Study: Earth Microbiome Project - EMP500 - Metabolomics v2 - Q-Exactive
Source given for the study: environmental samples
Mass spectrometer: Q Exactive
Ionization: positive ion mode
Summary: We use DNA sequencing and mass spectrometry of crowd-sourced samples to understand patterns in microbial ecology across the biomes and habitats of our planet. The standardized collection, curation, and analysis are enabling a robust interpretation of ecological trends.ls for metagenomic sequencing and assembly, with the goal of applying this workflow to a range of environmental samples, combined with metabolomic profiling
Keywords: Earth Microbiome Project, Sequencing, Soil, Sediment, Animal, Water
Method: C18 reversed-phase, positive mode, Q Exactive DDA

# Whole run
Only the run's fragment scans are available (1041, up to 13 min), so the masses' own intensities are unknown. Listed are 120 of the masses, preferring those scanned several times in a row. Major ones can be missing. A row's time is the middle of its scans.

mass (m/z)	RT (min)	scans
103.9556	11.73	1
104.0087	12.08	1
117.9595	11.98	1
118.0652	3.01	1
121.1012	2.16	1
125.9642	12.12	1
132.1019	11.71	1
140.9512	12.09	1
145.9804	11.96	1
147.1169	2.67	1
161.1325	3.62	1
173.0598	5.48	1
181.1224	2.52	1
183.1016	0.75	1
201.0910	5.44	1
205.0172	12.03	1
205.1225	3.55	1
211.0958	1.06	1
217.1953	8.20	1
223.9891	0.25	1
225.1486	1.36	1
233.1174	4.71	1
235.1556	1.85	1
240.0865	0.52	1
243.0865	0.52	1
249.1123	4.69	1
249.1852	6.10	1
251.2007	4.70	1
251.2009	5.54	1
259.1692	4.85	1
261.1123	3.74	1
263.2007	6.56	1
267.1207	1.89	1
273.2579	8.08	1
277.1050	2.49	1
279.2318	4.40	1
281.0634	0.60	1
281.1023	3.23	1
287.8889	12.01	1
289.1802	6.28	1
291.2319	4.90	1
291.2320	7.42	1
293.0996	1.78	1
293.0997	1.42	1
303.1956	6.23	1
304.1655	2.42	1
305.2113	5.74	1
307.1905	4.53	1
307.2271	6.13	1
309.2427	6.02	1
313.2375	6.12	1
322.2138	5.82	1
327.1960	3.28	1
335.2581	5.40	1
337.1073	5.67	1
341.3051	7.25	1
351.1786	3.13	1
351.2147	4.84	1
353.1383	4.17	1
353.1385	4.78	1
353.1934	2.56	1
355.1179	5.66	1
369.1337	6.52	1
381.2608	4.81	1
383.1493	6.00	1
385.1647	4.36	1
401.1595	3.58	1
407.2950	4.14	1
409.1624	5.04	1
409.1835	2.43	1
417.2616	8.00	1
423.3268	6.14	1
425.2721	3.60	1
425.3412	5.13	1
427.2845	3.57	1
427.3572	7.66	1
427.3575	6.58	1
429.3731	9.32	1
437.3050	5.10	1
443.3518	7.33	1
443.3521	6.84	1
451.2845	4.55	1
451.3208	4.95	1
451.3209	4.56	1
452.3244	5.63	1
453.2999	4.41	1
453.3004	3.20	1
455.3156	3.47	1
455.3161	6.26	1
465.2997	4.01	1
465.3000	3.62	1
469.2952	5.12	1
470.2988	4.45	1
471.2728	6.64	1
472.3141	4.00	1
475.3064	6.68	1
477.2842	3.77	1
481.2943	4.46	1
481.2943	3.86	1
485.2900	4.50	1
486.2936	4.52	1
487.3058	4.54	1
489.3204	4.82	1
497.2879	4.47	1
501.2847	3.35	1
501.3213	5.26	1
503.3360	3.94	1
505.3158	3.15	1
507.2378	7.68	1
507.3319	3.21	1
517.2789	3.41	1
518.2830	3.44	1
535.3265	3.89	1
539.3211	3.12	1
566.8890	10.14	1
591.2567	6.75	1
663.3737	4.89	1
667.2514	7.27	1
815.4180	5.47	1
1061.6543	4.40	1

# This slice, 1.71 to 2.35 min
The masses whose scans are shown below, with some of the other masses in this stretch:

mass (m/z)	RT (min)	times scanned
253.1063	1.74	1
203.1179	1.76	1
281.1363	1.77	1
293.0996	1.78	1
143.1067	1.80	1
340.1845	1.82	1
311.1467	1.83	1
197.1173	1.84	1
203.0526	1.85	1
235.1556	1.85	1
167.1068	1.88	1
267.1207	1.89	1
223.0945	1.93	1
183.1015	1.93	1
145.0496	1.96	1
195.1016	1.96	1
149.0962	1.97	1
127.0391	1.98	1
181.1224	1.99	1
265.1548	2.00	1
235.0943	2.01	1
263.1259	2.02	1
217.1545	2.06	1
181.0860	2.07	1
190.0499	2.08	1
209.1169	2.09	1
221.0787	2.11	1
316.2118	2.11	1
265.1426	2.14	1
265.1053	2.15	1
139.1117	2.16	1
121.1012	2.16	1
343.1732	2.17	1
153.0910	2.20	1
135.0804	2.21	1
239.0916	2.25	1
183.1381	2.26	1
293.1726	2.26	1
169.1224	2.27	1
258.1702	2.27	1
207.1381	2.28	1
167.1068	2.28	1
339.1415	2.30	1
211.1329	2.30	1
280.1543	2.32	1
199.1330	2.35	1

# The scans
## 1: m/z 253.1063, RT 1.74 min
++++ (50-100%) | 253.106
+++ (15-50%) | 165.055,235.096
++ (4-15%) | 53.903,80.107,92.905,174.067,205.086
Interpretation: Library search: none. Candidate ion formulas, none certain: C7H18N4O4P+ 0.56. The first would be C7H17N4O4P as [M+H]+. Mass differences fit H2O to 235.096.

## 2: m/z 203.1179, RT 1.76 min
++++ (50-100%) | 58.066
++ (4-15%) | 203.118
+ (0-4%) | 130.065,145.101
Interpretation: Ion formula C12H15N2O+; adduct and structure open. Confidence 0.94.
Peak formulas, by exact mass: 58.066: C3H8N+ loss of C9H7NO | 203.118: C12H15N2O+ (precursor)

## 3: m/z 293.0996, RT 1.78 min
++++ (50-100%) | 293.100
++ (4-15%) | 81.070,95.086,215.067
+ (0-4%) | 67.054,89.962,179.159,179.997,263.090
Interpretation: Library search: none. No confident formula. Mass differences fit CH2O to 263.090. Low-mass fragments fit 95.086 C7H11+, 81.070 C6H9+, 67.054 C5H7+.

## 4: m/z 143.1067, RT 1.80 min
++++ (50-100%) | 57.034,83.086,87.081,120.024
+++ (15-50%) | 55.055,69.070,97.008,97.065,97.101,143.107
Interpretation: Ion formula C8H15O2+; adduct and structure open. Confidence 0.99.
Peak formulas, by exact mass: 55.055: C4H7+ loss of C4H8O2 | 57.034: C3H5O+ loss of C5H10O | 69.070: C5H9+ loss of C3H6O2 | 83.086: C6H11+ loss of C2H4O2 | 87.081: C5H11O+ loss of C3H4O | 97.065: C6H9O+ loss of C2H6O | 97.101: C7H13+ loss of CH2O2 | 143.107: C8H15O2+ (precursor)

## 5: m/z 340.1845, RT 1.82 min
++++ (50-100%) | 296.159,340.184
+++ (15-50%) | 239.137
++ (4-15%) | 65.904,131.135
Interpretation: Ion formula C14H27N3NaO5+; adduct and structure open. Confidence 0.94.
Peak formulas, by exact mass: 239.137: C10H20N2NaO3+ loss of C4H7NO2 | 296.159: C12H23N3NaO4+ loss of C2H4O | 340.184: C14H27N3NaO5+ (precursor)

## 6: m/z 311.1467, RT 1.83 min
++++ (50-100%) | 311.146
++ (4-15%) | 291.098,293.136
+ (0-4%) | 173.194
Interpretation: Ion formula C14H24NaO6+; adduct and structure open. Confidence 0.92.
Peak formulas, by exact mass: 293.136: C14H22NaO5+ loss of H2O | 311.146: C14H24NaO6+ (precursor)

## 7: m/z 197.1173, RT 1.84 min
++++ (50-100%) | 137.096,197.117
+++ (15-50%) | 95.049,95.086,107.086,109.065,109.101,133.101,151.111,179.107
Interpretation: Likely formula C11H16O3 ([M+H]+, ion C11H17O3+). Confidence 0.74.
Candidates for C11H16O3 [M+H]+, with the chance of each: Loliolide, CC1(C)CC(O)CC2(C)OC(=O)C=C12, p=0.28 | something else, p=0.72
Peak formulas, by exact mass: 95.049: C6H7O+ loss of C5H10O2 | 95.086: C7H11+ loss of C4H6O3 | 107.086: C8H11+ loss of C3H6O3 | 109.065: C7H9O+ loss of C4H8O2 | 109.101: C8H13+ loss of C3H4O3 | 137.096: C9H13O+ loss of C2H4O2 | 151.111: C10H15O+ loss of CH2O2 | 179.107: C11H15O2+ loss of H2O | 197.117: C11H17O3+ (precursor)

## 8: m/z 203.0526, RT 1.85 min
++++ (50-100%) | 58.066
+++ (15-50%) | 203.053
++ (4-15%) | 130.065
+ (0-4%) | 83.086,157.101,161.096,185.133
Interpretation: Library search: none. No confident formula. Low-mass fragments fit 130.065 C9H8N+.

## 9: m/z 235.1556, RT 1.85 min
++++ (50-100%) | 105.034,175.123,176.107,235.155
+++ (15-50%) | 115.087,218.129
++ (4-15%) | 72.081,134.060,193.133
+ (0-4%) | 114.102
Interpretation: Ion formula C12H19N4O+; adduct and structure open. Confidence 1.00. Class: Benzene and substituted derivatives.
Peak formulas, by exact mass: 72.081: C4H10N+ loss of C8H9N3O | 105.034: C7H5O+ loss of C5H14N4 | 114.102: C5H12N3+ loss of C7H7NO | 115.087: C5H11N2O+ loss of C7H8N2 | 134.060: C8H8NO+ loss of C4H11N3 | 175.123: C11H15N2+ loss of CH4N2O | 176.107: C11H14NO+ loss of CH5N3 | 193.133: C11H17N2O+ loss of CH2N2 | 218.129: C12H16N3O+ loss of NH3 | 235.155: C12H19N4O+ (precursor)

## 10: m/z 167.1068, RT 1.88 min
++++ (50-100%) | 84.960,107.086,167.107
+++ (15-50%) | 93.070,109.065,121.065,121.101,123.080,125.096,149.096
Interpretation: Ion formula C10H15O2+; adduct and structure open. Confidence 1.00.
Peak formulas, by exact mass: 93.070: C7H9+ loss of C3H6O2 | 107.086: C8H11+ loss of C2H4O2 | 109.065: C7H9O+ loss of C3H6O | 121.065: C8H9O+ loss of C2H6O | 123.080: C8H11O+ loss of C2H4O | 125.096: C8H13O+ loss of C2H2O | 149.096: C10H13O+ loss of H2O | 167.107: C10H15O2+ (precursor)

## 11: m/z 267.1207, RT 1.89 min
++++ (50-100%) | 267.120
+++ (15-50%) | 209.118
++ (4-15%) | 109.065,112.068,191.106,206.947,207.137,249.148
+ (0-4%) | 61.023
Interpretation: Best ion formula, uncertain: C12H20NaO5+. Another ion of the same compound would help confirm this.

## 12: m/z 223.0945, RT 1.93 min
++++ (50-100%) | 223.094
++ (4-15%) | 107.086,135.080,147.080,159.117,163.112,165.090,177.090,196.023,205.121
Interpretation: Best ion formula, uncertain: C10H16NaO4+. The call may need more than this one scan. Confidence 0.66.
Peak formulas, by exact mass: 107.086: C8H11+ loss of C2H5NaO4 | 135.080: C9H11O+ | 147.080: C10H11O+ | 165.090: C10H13O2+ | 223.094: C10H16NaO4+ (precursor)

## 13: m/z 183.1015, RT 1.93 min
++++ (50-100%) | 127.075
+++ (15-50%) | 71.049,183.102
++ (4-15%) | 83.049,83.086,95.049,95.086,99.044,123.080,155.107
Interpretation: Ion formula C10H15O3+; adduct and structure open. This scan alone may not settle the call. Confidence 0.98.
Peak formulas, by exact mass: 71.049: C4H7O+ loss of C6H8O2 | 83.049: C5H7O+ loss of C5H8O2 | 83.086: C6H11+ loss of C4H4O3 | 95.049: C6H7O+ loss of C4H8O2 | 95.086: C7H11+ loss of C3H4O3 | 99.044: C5H7O2+ loss of C5H8O | 123.080: C8H11O+ loss of C2H4O2 | 127.075: C7H11O2+ loss of C3H4O | 155.107: C9H15O2+ loss of CO | 183.102: C10H15O3+ (precursor)

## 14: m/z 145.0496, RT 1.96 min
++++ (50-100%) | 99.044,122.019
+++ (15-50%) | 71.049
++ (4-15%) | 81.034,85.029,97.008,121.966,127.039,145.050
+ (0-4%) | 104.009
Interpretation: Ion formula C6H9O4+; adduct and structure open.

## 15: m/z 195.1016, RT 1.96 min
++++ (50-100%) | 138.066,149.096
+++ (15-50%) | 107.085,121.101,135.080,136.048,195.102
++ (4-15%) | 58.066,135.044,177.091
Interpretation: Likely formula C11H14O3 ([M+H]+, ion C11H15O3+). Confidence 0.83.
Peak formulas, by exact mass: 107.085: C8H11+ loss of C3H4O3 | 135.044: C8H7O2+ loss of C3H8O | 135.080: C9H11O+ loss of C2H4O2 | 149.096: C10H13O+ loss of CH2O2 | 177.091: C11H13O2+ loss of H2O | 195.102: C11H15O3+ (precursor)

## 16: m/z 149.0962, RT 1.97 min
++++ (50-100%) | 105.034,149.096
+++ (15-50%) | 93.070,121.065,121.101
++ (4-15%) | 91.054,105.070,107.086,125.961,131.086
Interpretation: Ion formula C10H13O+; adduct and structure open. Confidence 1.00.
Peak formulas, by exact mass: 91.054: C7H7+ loss of C3H6O | 93.070: C7H9+ loss of C3H4O | 105.034: C7H5O+ loss of C3H8 | 105.070: C8H9+ loss of C2H4O | 107.086: C8H11+ loss of C2H2O | 121.065: C8H9O+ loss of C2H4 | 149.096: C10H13O+ (precursor)

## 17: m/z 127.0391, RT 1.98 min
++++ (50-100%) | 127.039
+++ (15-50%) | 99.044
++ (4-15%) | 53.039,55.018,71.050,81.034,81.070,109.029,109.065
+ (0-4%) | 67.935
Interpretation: Ion formula C6H7O3+; adduct and structure open. Confidence 1.00.
Peak formulas, by exact mass: 53.039: C4H5+ loss of C2H2O3 | 55.018: C3H3O+ loss of C3H4O2 | 71.050: C4H7O+ loss of C2O2 | 81.034: C5H5O+ loss of CH2O2 | 99.044: C5H7O2+ loss of CO | 109.029: C6H5O2+ loss of H2O | 127.039: C6H7O3+ (precursor)

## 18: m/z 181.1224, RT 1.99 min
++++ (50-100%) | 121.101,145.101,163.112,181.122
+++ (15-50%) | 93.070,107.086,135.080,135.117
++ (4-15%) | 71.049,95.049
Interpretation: [M+H]+ of C11H16O2, probably Dihydroactinidiolide, CC1(C)CCCC2(C)OC(=O)C=C12. Confidence 0.79. Class: Benzofurans.
Candidates for C11H16O2 [M+H]+, with the chance of each: Dihydroactinidiolide, CC1(C)CCCC2(C)OC(=O)C=C12, p=0.79 | something else, p=0.21
Peak formulas, by exact mass: 71.049: C4H7O+ loss of C7H10O | 93.070: C7H9+ loss of C4H8O2 | 95.049: C6H7O+ loss of C5H10O | 107.086: C8H11+ loss of C3H6O2 | 135.080: C9H11O+ loss of C2H6O | 163.112: C11H15O+ loss of H2O | 181.122: C11H17O2+ (precursor)

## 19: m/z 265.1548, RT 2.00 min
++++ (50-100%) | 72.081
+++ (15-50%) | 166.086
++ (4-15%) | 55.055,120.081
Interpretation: [M+H]+ of C14H20N2O3; probably Valylphenylalanine, CC(C)C(N)C(=O)NC(Cc1ccccc1)C(=O)O or a near isomer. Confidence 0.77. Class: Carboxylic acids and derivatives.
Peak formulas, by exact mass: 55.055: C4H7+ | 72.081: C4H10N+ loss of C10H11NO3 | 120.081: C8H10N+ loss of C6H11NO3 | 166.086: C9H12NO2+ loss of C5H9NO

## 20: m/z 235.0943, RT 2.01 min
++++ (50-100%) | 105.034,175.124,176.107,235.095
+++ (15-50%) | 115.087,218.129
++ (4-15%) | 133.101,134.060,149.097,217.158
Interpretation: Ion formula C11H16NaO4+; adduct and structure open. Another ion of the same compound would help confirm this.

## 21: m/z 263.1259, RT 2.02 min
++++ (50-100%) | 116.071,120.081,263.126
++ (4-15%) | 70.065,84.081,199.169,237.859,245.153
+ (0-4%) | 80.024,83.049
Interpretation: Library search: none. No confident formula. Low-mass fragments fit 120.081 C8H10N+, 116.071 C5H10NO2+, 70.065 C4H8N+. Often a marker: 120.081 (phenylalanine immonium); isomers are possible.

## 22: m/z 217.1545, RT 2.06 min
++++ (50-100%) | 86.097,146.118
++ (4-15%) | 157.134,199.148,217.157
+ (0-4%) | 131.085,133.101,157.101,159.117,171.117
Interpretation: Likely formula C10H20N2O3 ([M+H]+, ion C10H21N2O3+). Confidence 0.98. Class: Carboxylic acids and derivatives.
Peak formulas, by exact mass: 86.097: C5H12N+ loss of C5H9NO3 | 146.118: C7H16NO2+ loss of C3H5NO | 157.134: C8H17N2O+ loss of C2H4O2 | 217.157: C10H21N2O3+ (precursor)

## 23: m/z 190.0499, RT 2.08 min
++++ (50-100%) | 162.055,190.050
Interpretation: Likely formula C10H7NO3 ([M+H]+, ion C10H8NO3+). Confidence 0.92.
Candidates for C10H7NO3 [M+H]+, with the chance of each: Kynurenic acid, O=C(O)c1cc(=O)c2ccccc2[nH]1, p=0.41 | (8-hydroxyquinolin-2-yl) formate, O=COc1ccc2cccc(O)c2n1, p=0.08 | something else, p=0.51
Peak formulas, by exact mass: 162.055: C9H8NO2+ loss of CO | 190.050: C10H8NO3+ (precursor)

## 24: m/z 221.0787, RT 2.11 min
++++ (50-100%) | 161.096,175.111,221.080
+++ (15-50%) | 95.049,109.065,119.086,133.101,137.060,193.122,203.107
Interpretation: Ion formula C10H14NaO4+; adduct and structure open. Another ion of the same compound would help confirm this. Confidence 0.96.
Peak formulas, by exact mass: 95.049: C6H7O+ loss of C4H7NaO3 | 109.065: C7H9O+ loss of C3H5NaO3 | 119.086: C9H11+ loss of CH3NaO4 | 137.060: C8H9O2+ loss of C2H5NaO2 | 221.080: C10H14NaO4+ (precursor)

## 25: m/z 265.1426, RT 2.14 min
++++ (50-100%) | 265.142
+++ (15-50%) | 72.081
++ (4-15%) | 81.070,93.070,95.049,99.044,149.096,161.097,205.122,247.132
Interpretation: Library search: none. Candidate ion formulas, none certain: C10H22ClN4O2+ 0.18. Mass differences fit H2O to 247.132, C2H4O2 to 205.122. Low-mass fragments fit 149.096 C10H13O+, 99.044 C5H7O2+, 95.049 C6H7O+, 93.070 C7H9+, 81.070 C6H9+, 72.081 C4H10N+.

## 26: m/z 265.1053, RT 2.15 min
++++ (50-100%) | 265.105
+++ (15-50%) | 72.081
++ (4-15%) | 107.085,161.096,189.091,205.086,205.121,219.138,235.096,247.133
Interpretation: Best ion formula, uncertain: C12H18NaO5+. Another ion of the same compound would help confirm this.

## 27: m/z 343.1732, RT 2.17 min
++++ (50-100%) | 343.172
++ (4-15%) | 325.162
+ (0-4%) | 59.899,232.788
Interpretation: Best ion formula, uncertain: C15H28NaO7+. Confidence 0.68.
Peak formulas, by exact mass: 325.162: C15H26NaO6+ loss of H2O | 343.172: C15H28NaO7+ (precursor)

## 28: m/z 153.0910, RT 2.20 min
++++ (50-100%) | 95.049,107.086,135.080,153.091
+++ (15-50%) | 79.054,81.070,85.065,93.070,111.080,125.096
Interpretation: Ion formula C9H13O2+; adduct and structure open. Confidence 1.00.
Peak formulas, by exact mass: 79.054: C6H7+ loss of C3H6O2 | 81.070: C6H9+ loss of C3H4O2 | 85.065: C5H9O+ loss of C4H4O | 93.070: C7H9+ loss of C2H4O2 | 95.049: C6H7O+ loss of C3H6O | 107.086: C8H11+ loss of CH2O2 | 111.080: C7H11O+ loss of C2H2O | 125.096: C8H13O+ loss of CO | 135.080: C9H11O+ loss of H2O | 153.091: C9H13O2+ (precursor)

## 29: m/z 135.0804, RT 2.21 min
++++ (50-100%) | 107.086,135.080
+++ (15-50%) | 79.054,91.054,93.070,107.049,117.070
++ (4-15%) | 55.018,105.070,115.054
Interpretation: Ion formula C9H11O+; adduct and structure open. Confidence 1.00.
Peak formulas, by exact mass: 55.018: C3H3O+ loss of C6H8 | 79.054: C6H7+ loss of C3H4O | 91.054: C7H7+ loss of C2H4O | 93.070: C7H9+ loss of C2H2O | 105.070: C8H9+ loss of CH2O | 107.049: C7H7O+ loss of C2H4 | 107.086: C8H11+ loss of CO | 117.070: C9H9+ loss of H2O | 135.080: C9H11O+ (precursor)

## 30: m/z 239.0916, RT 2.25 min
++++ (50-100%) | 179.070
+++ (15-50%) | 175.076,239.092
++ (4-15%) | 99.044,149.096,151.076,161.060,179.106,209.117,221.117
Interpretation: Likely formula C12H14O5 ([M+H]+, ion C12H15O5+). Confidence 0.73.
Peak formulas, by exact mass: 99.044: C5H7O2+ loss of C7H8O3 | 149.096: C10H13O+ loss of C2H2O4 | 151.076: C9H11O2+ loss of C3H4O3 | 161.060: C10H9O2+ loss of C2H6O3 | 175.076: C11H11O2+ loss of CH2O2 + H2O | 179.070: C10H11O3+ loss of C2H4O2 | 239.092: C12H15O5+ (precursor)

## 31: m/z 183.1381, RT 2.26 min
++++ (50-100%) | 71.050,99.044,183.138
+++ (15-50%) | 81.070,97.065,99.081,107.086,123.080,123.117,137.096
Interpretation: Ion formula C11H19O2+; adduct and structure open. Confidence 1.00.
Peak formulas, by exact mass: 71.050: C4H7O+ loss of C7H12O | 81.070: C6H9+ loss of C5H10O2 | 97.065: C6H9O+ loss of C5H10O | 99.044: C5H7O2+ loss of C6H12 | 99.081: C6H11O+ loss of C5H8O | 107.086: C8H11+ loss of C3H8O2 | 123.080: C8H11O+ loss of C3H8O | 123.117: C9H15+ loss of C2H4O2 | 137.096: C9H13O+ loss of C2H6O | 183.138: C11H19O2+ (precursor)

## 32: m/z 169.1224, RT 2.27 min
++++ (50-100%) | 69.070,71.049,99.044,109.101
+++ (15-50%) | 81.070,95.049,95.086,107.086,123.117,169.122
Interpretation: Ion formula C10H17O2+; adduct and structure open. Confidence 1.00.
Peak formulas, by exact mass: 69.070: C5H9+ loss of C5H8O2 | 71.049: C4H7O+ loss of C6H10O | 81.070: C6H9+ loss of C4H8O2 | 95.049: C6H7O+ loss of C4H10O | 95.086: C7H11+ loss of C3H6O2 | 99.044: C5H7O2+ loss of C5H10 | 107.086: C8H11+ loss of C2H6O2 | 109.101: C8H13+ loss of C2H4O2 | 123.117: C9H15+ loss of CH2O2 | 169.122: C10H17O2+ (precursor)

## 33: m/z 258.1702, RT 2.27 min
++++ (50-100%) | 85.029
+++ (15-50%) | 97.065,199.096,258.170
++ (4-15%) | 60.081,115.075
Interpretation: Fragments are those of a acylcarnitine. Mass fits CAR 6:1, C13H23NO4, as [M+H]+.
Peak formulas, by exact mass: 60.081: C3H10N+ loss of C10H14O4 | 85.029: C4H5O2+ loss of C9H19NO2 | 97.065: C6H9O+ loss of C7H15NO3 | 115.075: C6H11O2+ loss of C7H13NO2 | 199.096: C10H15O4+ loss of C3H9N | 258.170: C13H24NO4+ (precursor)

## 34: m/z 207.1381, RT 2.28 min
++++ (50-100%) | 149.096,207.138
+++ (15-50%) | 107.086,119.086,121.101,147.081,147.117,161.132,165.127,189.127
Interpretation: Likely formula C13H18O2 ([M+H]+, ion C13H19O2+). Confidence 0.78.
Candidates for C13H18O2 [M+H]+, with the chance of each: 4-Oxo-b-ionone, CC(=O)C=CC1=C(C)C(=O)CCC1(C)C, p=0.07 | CC1=CCC2(O1)C(C)=CC(=O)CC2(C)C, p=0.06 | 3,5,5-trimethyl-4-[(E)-3-oxobut-1-enyl]cyclohex-3-en-1-one, CC(=O)C=CC1=C(C)CC(=O)CC1(C)C, p=0.05 | something else, p=0.82
Peak formulas, by exact mass: 107.086: C8H11+ loss of C5H8O2 | 119.086: C9H11+ loss of C4H8O2 | 147.081: C10H11O+ loss of C3H8O | 149.096: C10H13O+ loss of C3H6O | 165.127: C11H17O+ loss of C2H2O | 189.127: C13H17O+ loss of H2O | 207.138: C13H19O2+ (precursor)

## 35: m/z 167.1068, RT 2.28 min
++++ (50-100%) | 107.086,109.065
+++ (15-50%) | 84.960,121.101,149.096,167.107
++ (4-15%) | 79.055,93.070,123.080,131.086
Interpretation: Ion formula C10H15O2+; adduct and structure open. Confidence 1.00.
Peak formulas, by exact mass: 79.055: C6H7+ loss of C4H8O2 | 93.070: C7H9+ loss of C3H6O2 | 107.086: C8H11+ loss of C2H4O2 | 109.065: C7H9O+ loss of C3H6O | 123.080: C8H11O+ loss of C2H4O | 149.096: C10H13O+ loss of H2O | 167.107: C10H15O2+ (precursor)

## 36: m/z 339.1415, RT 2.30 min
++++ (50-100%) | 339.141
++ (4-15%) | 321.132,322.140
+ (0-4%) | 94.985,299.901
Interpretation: Best ion formula, uncertain: C15H24NaO7+. Confidence 0.84.
Candidates for C15H24O7 [M+Na]+, with the chance of each: CC1CCC2(O)C13CC1(O)OC(OCC2(CO)C1(C)O)C3O, p=0.24 | CC1C(O)CC2(O)C13CC1(O)OC(OCC2(C)C1(C)O)C3O, p=0.10 | something else, p=0.66
Peak formulas, by exact mass: 321.132: C15H22NaO6+ loss of H2O | 322.140: C15H23NaO6+• | 339.141: C15H24NaO7+ (precursor)

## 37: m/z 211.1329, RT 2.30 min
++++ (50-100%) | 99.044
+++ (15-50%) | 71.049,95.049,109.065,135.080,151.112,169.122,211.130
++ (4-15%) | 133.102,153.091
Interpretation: Ion formula C12H19O3+; adduct and structure open. Confidence 1.00.
Peak formulas, by exact mass: 71.049: C4H7O+ loss of C8H12O2 | 95.049: C6H7O+ loss of C6H12O2 | 99.044: C5H7O2+ loss of C7H12O | 109.065: C7H9O+ loss of C5H10O2 | 135.080: C9H11O+ loss of C3H8O2 | 151.112: C10H15O+ loss of C2H4O2 | 153.091: C9H13O2+ loss of C3H6O | 169.122: C10H17O2+ loss of C2H2O

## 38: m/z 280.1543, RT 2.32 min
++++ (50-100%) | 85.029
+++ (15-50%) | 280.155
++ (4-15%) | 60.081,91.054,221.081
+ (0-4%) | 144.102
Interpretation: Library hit: Phenylacetyl-carnitine; C15H22NO4; [M]+; C[N+](C)(C)CC(CC(=O)O)OC(=O)Cc1ccccc1.
Peak formulas, by exact mass: 60.081: C3H10N+ protonated trimethylamine | 85.029: C4H5O2+ acylcarnitine marker | 91.054: C7H7+ benzyl/tropylium | 144.102: C7H14NO2+ loss of C8H8O2 | 221.081: C12H13O4+ (piece *CC(CC(=O)O)OC(=O)Cc1ccccc1) | 280.155: C15H22NO4+ (precursor)

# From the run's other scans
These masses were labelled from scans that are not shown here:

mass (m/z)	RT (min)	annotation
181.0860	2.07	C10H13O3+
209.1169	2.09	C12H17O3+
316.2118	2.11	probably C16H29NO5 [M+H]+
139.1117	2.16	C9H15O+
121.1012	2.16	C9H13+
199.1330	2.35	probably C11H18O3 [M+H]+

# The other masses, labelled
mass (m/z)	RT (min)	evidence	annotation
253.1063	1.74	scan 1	not assigned
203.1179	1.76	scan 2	C12H15N2O+
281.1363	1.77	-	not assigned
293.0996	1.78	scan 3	not assigned
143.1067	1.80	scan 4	C8H15O2+
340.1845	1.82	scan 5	C14H27N3NaO5+
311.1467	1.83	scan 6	C14H24NaO6+
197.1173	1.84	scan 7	probably C11H16O3 [M+H]+
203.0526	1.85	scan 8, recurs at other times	not assigned (perhaps background, or a peak's tail)
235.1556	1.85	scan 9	C12H19N4O+
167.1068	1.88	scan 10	C10H15O2+
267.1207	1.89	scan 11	tentatively C12H20NaO5+
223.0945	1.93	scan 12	tentatively C10H16NaO4+
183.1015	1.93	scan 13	probably C10H15O3+
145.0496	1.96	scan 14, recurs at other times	probably C6H9O4+ (perhaps background, or a peak's tail)
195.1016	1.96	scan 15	probably C11H14O3 [M+H]+
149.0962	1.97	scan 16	C10H13O+
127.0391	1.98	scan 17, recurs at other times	C6H7O3+ (perhaps background, or a peak's tail)
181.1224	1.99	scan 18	likely Dihydroactinidiolide, C11H16O2 [M+H]+
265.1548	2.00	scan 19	likely Valylphenylalanine or an isomer, C14H20N2O3 [M+H]+
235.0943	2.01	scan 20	probably C11H16NaO4+
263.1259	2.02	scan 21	not assigned
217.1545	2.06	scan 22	probably C10H20N2O3 [M+H]+
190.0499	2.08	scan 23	probably C10H7NO3 [M+H]+
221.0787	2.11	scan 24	probably C10H14NaO4+
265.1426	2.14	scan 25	not assigned
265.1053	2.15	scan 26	tentatively C12H18NaO5+
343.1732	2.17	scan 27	tentatively C15H28NaO7+
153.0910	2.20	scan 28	C9H13O2+
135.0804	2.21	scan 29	C9H11O+
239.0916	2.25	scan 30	probably C12H14O5 [M+H]+
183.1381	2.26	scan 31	C11H19O2+
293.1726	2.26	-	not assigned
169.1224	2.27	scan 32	C10H17O2+
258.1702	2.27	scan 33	CAR 6:1, C13H23NO4 [M+H]+
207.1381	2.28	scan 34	probably C13H18O2 [M+H]+
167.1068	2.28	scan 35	C10H15O2+
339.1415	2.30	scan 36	tentatively C15H24NaO7+
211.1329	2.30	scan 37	C12H19O3+
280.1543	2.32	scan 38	putatively Phenylacetyl-carnitine, C15H22NO4 [M]+